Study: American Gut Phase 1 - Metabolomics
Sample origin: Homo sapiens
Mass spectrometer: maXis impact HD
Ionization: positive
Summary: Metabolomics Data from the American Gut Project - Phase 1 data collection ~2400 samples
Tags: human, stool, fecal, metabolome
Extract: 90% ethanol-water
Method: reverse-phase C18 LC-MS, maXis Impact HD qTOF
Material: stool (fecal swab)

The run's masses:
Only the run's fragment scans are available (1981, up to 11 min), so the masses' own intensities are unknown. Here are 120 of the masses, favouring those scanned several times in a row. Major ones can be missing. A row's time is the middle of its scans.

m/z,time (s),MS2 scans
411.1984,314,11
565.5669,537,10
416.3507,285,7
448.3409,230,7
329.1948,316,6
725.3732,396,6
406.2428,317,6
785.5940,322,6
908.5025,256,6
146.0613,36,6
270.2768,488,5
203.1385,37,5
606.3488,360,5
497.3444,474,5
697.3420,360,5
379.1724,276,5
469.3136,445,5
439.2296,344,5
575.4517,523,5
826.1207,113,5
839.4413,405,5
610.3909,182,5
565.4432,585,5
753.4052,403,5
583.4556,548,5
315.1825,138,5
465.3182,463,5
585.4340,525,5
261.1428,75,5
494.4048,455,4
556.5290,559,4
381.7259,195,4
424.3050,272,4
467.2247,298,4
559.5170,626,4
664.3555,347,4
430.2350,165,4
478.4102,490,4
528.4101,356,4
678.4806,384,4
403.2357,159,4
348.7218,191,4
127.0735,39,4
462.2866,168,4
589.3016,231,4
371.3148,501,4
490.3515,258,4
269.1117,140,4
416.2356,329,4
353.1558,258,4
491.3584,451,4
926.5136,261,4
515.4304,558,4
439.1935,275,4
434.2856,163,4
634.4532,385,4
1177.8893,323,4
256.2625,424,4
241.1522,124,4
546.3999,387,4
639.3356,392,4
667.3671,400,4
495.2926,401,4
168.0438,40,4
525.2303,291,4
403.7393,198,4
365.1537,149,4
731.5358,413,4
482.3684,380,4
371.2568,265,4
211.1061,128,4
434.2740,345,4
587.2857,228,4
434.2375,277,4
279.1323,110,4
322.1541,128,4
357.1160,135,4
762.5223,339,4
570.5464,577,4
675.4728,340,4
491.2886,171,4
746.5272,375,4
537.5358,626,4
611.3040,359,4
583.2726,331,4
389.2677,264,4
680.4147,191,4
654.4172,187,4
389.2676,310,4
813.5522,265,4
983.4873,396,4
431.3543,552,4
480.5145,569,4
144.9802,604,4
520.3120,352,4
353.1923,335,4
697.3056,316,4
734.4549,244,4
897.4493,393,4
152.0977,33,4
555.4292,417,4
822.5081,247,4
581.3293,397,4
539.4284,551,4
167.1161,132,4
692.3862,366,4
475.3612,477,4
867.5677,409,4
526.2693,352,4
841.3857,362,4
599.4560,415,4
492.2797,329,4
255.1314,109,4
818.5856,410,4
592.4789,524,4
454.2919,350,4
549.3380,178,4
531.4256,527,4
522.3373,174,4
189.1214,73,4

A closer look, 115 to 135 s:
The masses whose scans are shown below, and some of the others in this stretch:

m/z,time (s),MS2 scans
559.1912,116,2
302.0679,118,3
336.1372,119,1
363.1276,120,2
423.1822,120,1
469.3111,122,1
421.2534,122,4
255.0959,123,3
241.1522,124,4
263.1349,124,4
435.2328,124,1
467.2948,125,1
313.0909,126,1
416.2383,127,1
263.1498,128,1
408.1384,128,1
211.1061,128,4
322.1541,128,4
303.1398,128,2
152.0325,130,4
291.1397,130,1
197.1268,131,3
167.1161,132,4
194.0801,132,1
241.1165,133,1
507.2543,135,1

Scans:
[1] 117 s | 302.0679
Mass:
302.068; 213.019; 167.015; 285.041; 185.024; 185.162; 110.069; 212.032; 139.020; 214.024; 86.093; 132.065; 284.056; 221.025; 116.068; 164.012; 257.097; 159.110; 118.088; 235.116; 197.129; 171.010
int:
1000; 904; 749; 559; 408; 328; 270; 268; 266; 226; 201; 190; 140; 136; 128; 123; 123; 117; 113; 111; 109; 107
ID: Neutral losses: NH3 to 285.041, H2O to 284.056. Composition C12H16NO6S+; not identified further. A better scan would help confirm this.
Candidates for C12H15NO6S [M+H]+, with the chance of each: NC(CSc1cc(CCC(=O)O)cc(O)c1O)C(=O)O (in silico) 11%; none of these 89%

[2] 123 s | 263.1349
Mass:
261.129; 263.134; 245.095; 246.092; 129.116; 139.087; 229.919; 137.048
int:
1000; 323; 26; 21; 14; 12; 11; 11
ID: Tentative composition C12H20N2NaO3+. Another ion of the same compound would help confirm this.

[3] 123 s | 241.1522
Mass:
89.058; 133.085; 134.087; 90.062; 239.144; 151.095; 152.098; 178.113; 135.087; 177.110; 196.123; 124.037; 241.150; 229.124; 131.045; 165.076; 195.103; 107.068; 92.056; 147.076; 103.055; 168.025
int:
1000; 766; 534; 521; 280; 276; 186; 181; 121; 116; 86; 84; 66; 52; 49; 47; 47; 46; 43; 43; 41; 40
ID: Tentative composition C12H21N2O3+. A better scan would help confirm this.

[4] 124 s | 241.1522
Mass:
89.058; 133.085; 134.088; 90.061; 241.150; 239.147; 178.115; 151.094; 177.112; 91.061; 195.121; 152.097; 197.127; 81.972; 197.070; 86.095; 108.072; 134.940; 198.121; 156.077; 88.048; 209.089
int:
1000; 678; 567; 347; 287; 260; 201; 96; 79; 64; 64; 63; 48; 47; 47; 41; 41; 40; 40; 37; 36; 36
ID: Tentative composition C12H21N2O3+. A better scan would help confirm this.

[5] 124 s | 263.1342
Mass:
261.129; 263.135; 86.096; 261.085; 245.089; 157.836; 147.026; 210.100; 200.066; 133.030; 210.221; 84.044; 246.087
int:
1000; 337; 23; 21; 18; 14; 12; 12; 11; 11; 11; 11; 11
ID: Tentative composition C12H20N2NaO3+. Another ion of the same compound would help confirm this.

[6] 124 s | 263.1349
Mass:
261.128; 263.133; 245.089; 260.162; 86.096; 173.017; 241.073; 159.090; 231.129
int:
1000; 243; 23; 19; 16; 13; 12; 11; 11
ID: Tentative composition C12H20N2NaO3+. Another ion of the same compound would help confirm this.

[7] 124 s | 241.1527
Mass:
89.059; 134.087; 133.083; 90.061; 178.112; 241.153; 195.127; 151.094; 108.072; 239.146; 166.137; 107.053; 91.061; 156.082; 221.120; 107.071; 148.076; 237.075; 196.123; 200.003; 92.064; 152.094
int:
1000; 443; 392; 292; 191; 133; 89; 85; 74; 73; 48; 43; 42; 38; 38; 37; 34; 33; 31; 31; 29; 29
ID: Tentative composition C12H21N2O3+. A better scan would help confirm this.

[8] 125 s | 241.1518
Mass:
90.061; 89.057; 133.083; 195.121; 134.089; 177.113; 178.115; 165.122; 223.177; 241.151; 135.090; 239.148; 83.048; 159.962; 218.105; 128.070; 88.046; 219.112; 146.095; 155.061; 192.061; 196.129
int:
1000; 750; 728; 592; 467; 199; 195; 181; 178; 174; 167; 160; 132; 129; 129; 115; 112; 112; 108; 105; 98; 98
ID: Tentative composition C12H21N2O3+. A better scan would help confirm this.

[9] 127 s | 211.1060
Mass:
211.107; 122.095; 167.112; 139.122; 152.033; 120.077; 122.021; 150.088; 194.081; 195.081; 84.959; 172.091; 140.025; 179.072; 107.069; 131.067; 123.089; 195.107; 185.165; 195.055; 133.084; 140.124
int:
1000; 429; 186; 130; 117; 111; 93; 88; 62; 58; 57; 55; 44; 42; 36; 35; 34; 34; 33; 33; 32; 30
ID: Neutral losses: C3H9N to 152.033. Tentative composition C10H15N2O3+. A better scan would help confirm this.

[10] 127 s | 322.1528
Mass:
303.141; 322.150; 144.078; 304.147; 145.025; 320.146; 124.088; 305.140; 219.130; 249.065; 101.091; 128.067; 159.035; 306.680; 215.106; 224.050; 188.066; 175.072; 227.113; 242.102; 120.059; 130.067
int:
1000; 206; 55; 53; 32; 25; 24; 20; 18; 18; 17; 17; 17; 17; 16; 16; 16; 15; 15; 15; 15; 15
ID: Tentative composition C19H20N3O2+. A better scan would help confirm this.

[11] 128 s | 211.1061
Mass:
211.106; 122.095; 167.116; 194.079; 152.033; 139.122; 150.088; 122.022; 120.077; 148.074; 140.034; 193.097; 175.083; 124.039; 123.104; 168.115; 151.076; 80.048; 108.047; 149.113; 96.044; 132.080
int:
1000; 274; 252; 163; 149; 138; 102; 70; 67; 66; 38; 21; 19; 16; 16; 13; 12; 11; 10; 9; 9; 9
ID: Neutral losses: NH3 to 194.079, CO2 to 167.116, C3H9N to 152.033. Likely formula C10H14N2O3 ([M+H]+, ion C10H15N2O3+).
Candidates for C10H14N2O3 [M+H]+, with the chance of each: NCCCCn1c(C=O)ccc1C(=O)O (in silico) 17%; none of these 83%

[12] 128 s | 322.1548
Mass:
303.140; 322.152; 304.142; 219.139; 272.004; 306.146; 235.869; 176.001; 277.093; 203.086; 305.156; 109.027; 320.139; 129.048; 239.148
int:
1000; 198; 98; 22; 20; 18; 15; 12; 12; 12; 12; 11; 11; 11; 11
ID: Tentative composition C19H20N3O2+. A better scan would help confirm this.

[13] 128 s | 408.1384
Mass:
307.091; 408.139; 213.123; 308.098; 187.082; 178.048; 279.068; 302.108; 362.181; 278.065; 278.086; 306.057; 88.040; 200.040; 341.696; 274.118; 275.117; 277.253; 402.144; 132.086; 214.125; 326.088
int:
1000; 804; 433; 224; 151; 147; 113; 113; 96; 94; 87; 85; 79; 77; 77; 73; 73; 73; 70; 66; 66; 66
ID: [2M+NH4]+ of C9H9NO4; best candidate, uncertain: N-Acetyl Mesalazine, CC(=O)Nc1ccc(O)c(C(=O)O)c1. Another ion of the same compound would help confirm this.

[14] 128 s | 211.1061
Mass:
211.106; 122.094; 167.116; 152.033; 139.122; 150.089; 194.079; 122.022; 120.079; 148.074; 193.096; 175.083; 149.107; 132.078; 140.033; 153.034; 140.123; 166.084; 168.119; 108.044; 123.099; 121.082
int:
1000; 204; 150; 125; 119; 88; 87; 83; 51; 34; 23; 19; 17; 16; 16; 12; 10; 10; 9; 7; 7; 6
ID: Neutral losses: NH3 to 194.079, H2O to 193.096, CO2 to 167.116, C3H9N to 152.033. Fragment formulas: 167.116 C9H15N2O+, 152.033 C7H6NO3+, 122.094 C8H12N+. Likely formula C10H14N2O3 ([M+H]+, ion C10H15N2O3+).
Candidates for C10H14N2O3 [M+H]+, with the chance of each: NCCCCn1c(C=O)ccc1C(=O)O (in silico) 17%; none of these 83%

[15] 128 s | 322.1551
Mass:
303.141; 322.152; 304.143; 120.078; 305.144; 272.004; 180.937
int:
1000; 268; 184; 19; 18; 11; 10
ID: Tentative composition C19H20N3O2+. A better scan would help confirm this.

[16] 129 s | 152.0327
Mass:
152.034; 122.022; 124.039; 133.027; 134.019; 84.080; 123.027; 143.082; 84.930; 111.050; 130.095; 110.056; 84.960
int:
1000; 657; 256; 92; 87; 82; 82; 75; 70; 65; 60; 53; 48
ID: Neutral losses: CH2O to 122.022. Tentative composition C7H6NO3+. Possibly formed in the source.

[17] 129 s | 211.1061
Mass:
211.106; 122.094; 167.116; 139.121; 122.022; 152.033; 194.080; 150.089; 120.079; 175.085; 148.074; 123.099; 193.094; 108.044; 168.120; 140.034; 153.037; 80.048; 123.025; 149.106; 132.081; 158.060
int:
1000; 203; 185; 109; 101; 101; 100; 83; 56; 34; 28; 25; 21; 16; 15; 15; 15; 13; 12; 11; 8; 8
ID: Neutral losses: H2O to 193.094, 2 H2O to 175.085, CO2 to 167.116, C3H9N to 152.033. Likely formula C10H14N2O3 ([M+H]+, ion C10H15N2O3+).
Candidates for C10H14N2O3 [M+H]+, with the chance of each: NCCCCn1c(C=O)ccc1C(=O)O (in silico) 17%; none of these 83%

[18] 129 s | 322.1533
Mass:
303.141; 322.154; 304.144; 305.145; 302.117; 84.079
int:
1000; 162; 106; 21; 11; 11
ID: Tentative composition C19H20N3O2+. A better scan would help confirm this.

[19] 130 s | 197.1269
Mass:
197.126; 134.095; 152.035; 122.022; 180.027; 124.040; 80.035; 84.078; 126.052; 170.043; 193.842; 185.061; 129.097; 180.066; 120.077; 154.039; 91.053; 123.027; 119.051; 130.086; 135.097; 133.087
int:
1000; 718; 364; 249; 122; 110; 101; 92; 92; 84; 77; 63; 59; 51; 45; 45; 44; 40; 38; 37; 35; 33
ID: [M+H]+ of C10H16N2O2; best candidate, uncertain: alpha-Amino-1H-pyrrole-1-hexanoic acid, NC(CCCCn1cccc1)C(=O)O. Likely class: Carboxylic acids and derivatives. A better scan would help confirm this.
Candidates for C10H16N2O2 [M+H]+, with the chance of each: alpha-Amino-1H-pyrrole-1-hexanoic acid, NC(CCCCn1cccc1)C(=O)O 66%; none of these 34%

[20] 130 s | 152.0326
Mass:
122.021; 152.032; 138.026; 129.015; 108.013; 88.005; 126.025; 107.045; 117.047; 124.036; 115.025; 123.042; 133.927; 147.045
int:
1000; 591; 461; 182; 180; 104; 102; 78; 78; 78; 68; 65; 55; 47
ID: Neutral losses: CH2O to 122.021. Tentative composition C7H6NO3+. Possibly formed in the source.

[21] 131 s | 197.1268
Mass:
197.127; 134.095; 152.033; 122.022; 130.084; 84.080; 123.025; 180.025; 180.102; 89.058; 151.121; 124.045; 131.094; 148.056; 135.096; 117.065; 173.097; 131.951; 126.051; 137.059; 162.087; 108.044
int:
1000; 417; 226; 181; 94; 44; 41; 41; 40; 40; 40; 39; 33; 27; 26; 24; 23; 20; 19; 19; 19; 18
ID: Tentative composition C10H17N2O2+. A better scan would help confirm this.
Candidates for C10H16N2O2 [M+H]+, with the chance of each: Amyclenomycin, NC1C=CC(CCC(N)C(=O)O)C=C1 8%; alpha-Amino-1H-pyrrole-1-hexanoic acid, NC(CCCCn1cccc1)C(=O)O 4%; none of these 88%

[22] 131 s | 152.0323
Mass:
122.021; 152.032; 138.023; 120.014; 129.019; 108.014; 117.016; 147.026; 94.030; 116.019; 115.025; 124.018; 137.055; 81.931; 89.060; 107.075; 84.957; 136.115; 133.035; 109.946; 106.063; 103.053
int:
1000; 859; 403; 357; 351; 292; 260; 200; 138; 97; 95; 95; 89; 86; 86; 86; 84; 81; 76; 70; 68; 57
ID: Neutral losses: CH2O to 122.021. Composition C7H6NO3+; not identified further. Possibly formed in the source.

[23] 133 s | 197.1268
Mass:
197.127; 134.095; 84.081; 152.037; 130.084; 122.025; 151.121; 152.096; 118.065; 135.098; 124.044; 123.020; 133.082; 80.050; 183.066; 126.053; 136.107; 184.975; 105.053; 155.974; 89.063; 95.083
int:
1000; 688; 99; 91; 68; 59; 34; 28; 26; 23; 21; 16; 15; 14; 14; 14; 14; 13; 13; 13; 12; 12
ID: Assigned ions: 151.121 C9H15N2+, 134.095 C9H12N+, 130.084 C6H12NO2+, 84.081 C5H10N+. [M+H]+ of C10H16N2O2; a weak lead is alpha-Amino-1H-pyrrole-1-hexanoic acid, NC(CCCCn1cccc1)C(=O)O or something close to it. Likely class: Carboxylic acids and derivatives.
Candidates for C10H16N2O2 [M+H]+, with the chance of each: alpha-Amino-1H-pyrrole-1-hexanoic acid, NC(CCCCn1cccc1)C(=O)O 39%; none of these 61%

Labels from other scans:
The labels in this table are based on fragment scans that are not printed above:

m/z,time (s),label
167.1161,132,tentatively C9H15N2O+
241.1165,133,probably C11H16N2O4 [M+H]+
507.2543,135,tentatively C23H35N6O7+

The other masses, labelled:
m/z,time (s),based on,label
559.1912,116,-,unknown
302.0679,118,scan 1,probably C12H16NO6S+
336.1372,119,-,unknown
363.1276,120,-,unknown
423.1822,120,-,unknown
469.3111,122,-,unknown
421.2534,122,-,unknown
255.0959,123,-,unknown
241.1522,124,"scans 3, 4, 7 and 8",tentatively C12H21N2O3+
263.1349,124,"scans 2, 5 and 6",tentatively C12H20N2NaO3+
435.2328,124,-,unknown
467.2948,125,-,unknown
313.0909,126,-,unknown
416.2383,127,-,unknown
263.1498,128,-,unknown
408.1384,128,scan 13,"tentatively N-Acetyl Mesalazine, C9H9NO4 [2M+NH4]+"
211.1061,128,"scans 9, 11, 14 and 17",probably C10H14N2O3 [M+H]+
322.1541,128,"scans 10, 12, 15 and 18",tentatively C19H20N3O2+
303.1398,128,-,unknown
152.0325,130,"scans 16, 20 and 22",tentatively C7H6NO3+
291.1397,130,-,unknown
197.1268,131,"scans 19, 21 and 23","tentatively alpha-Amino-1H-pyrrole-1-hexanoic acid, C10H16N2O2 [M+H]+"
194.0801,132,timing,probably [M+H-NH3]+ of the molecule that gives 211.1061 (C10H14N2O3)

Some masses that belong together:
- At 128 s, 2 masses probably come from one molecule, C10H14N2O3: 211.1061 [M+H]+ and 194.0801 [M+H-NH3]+.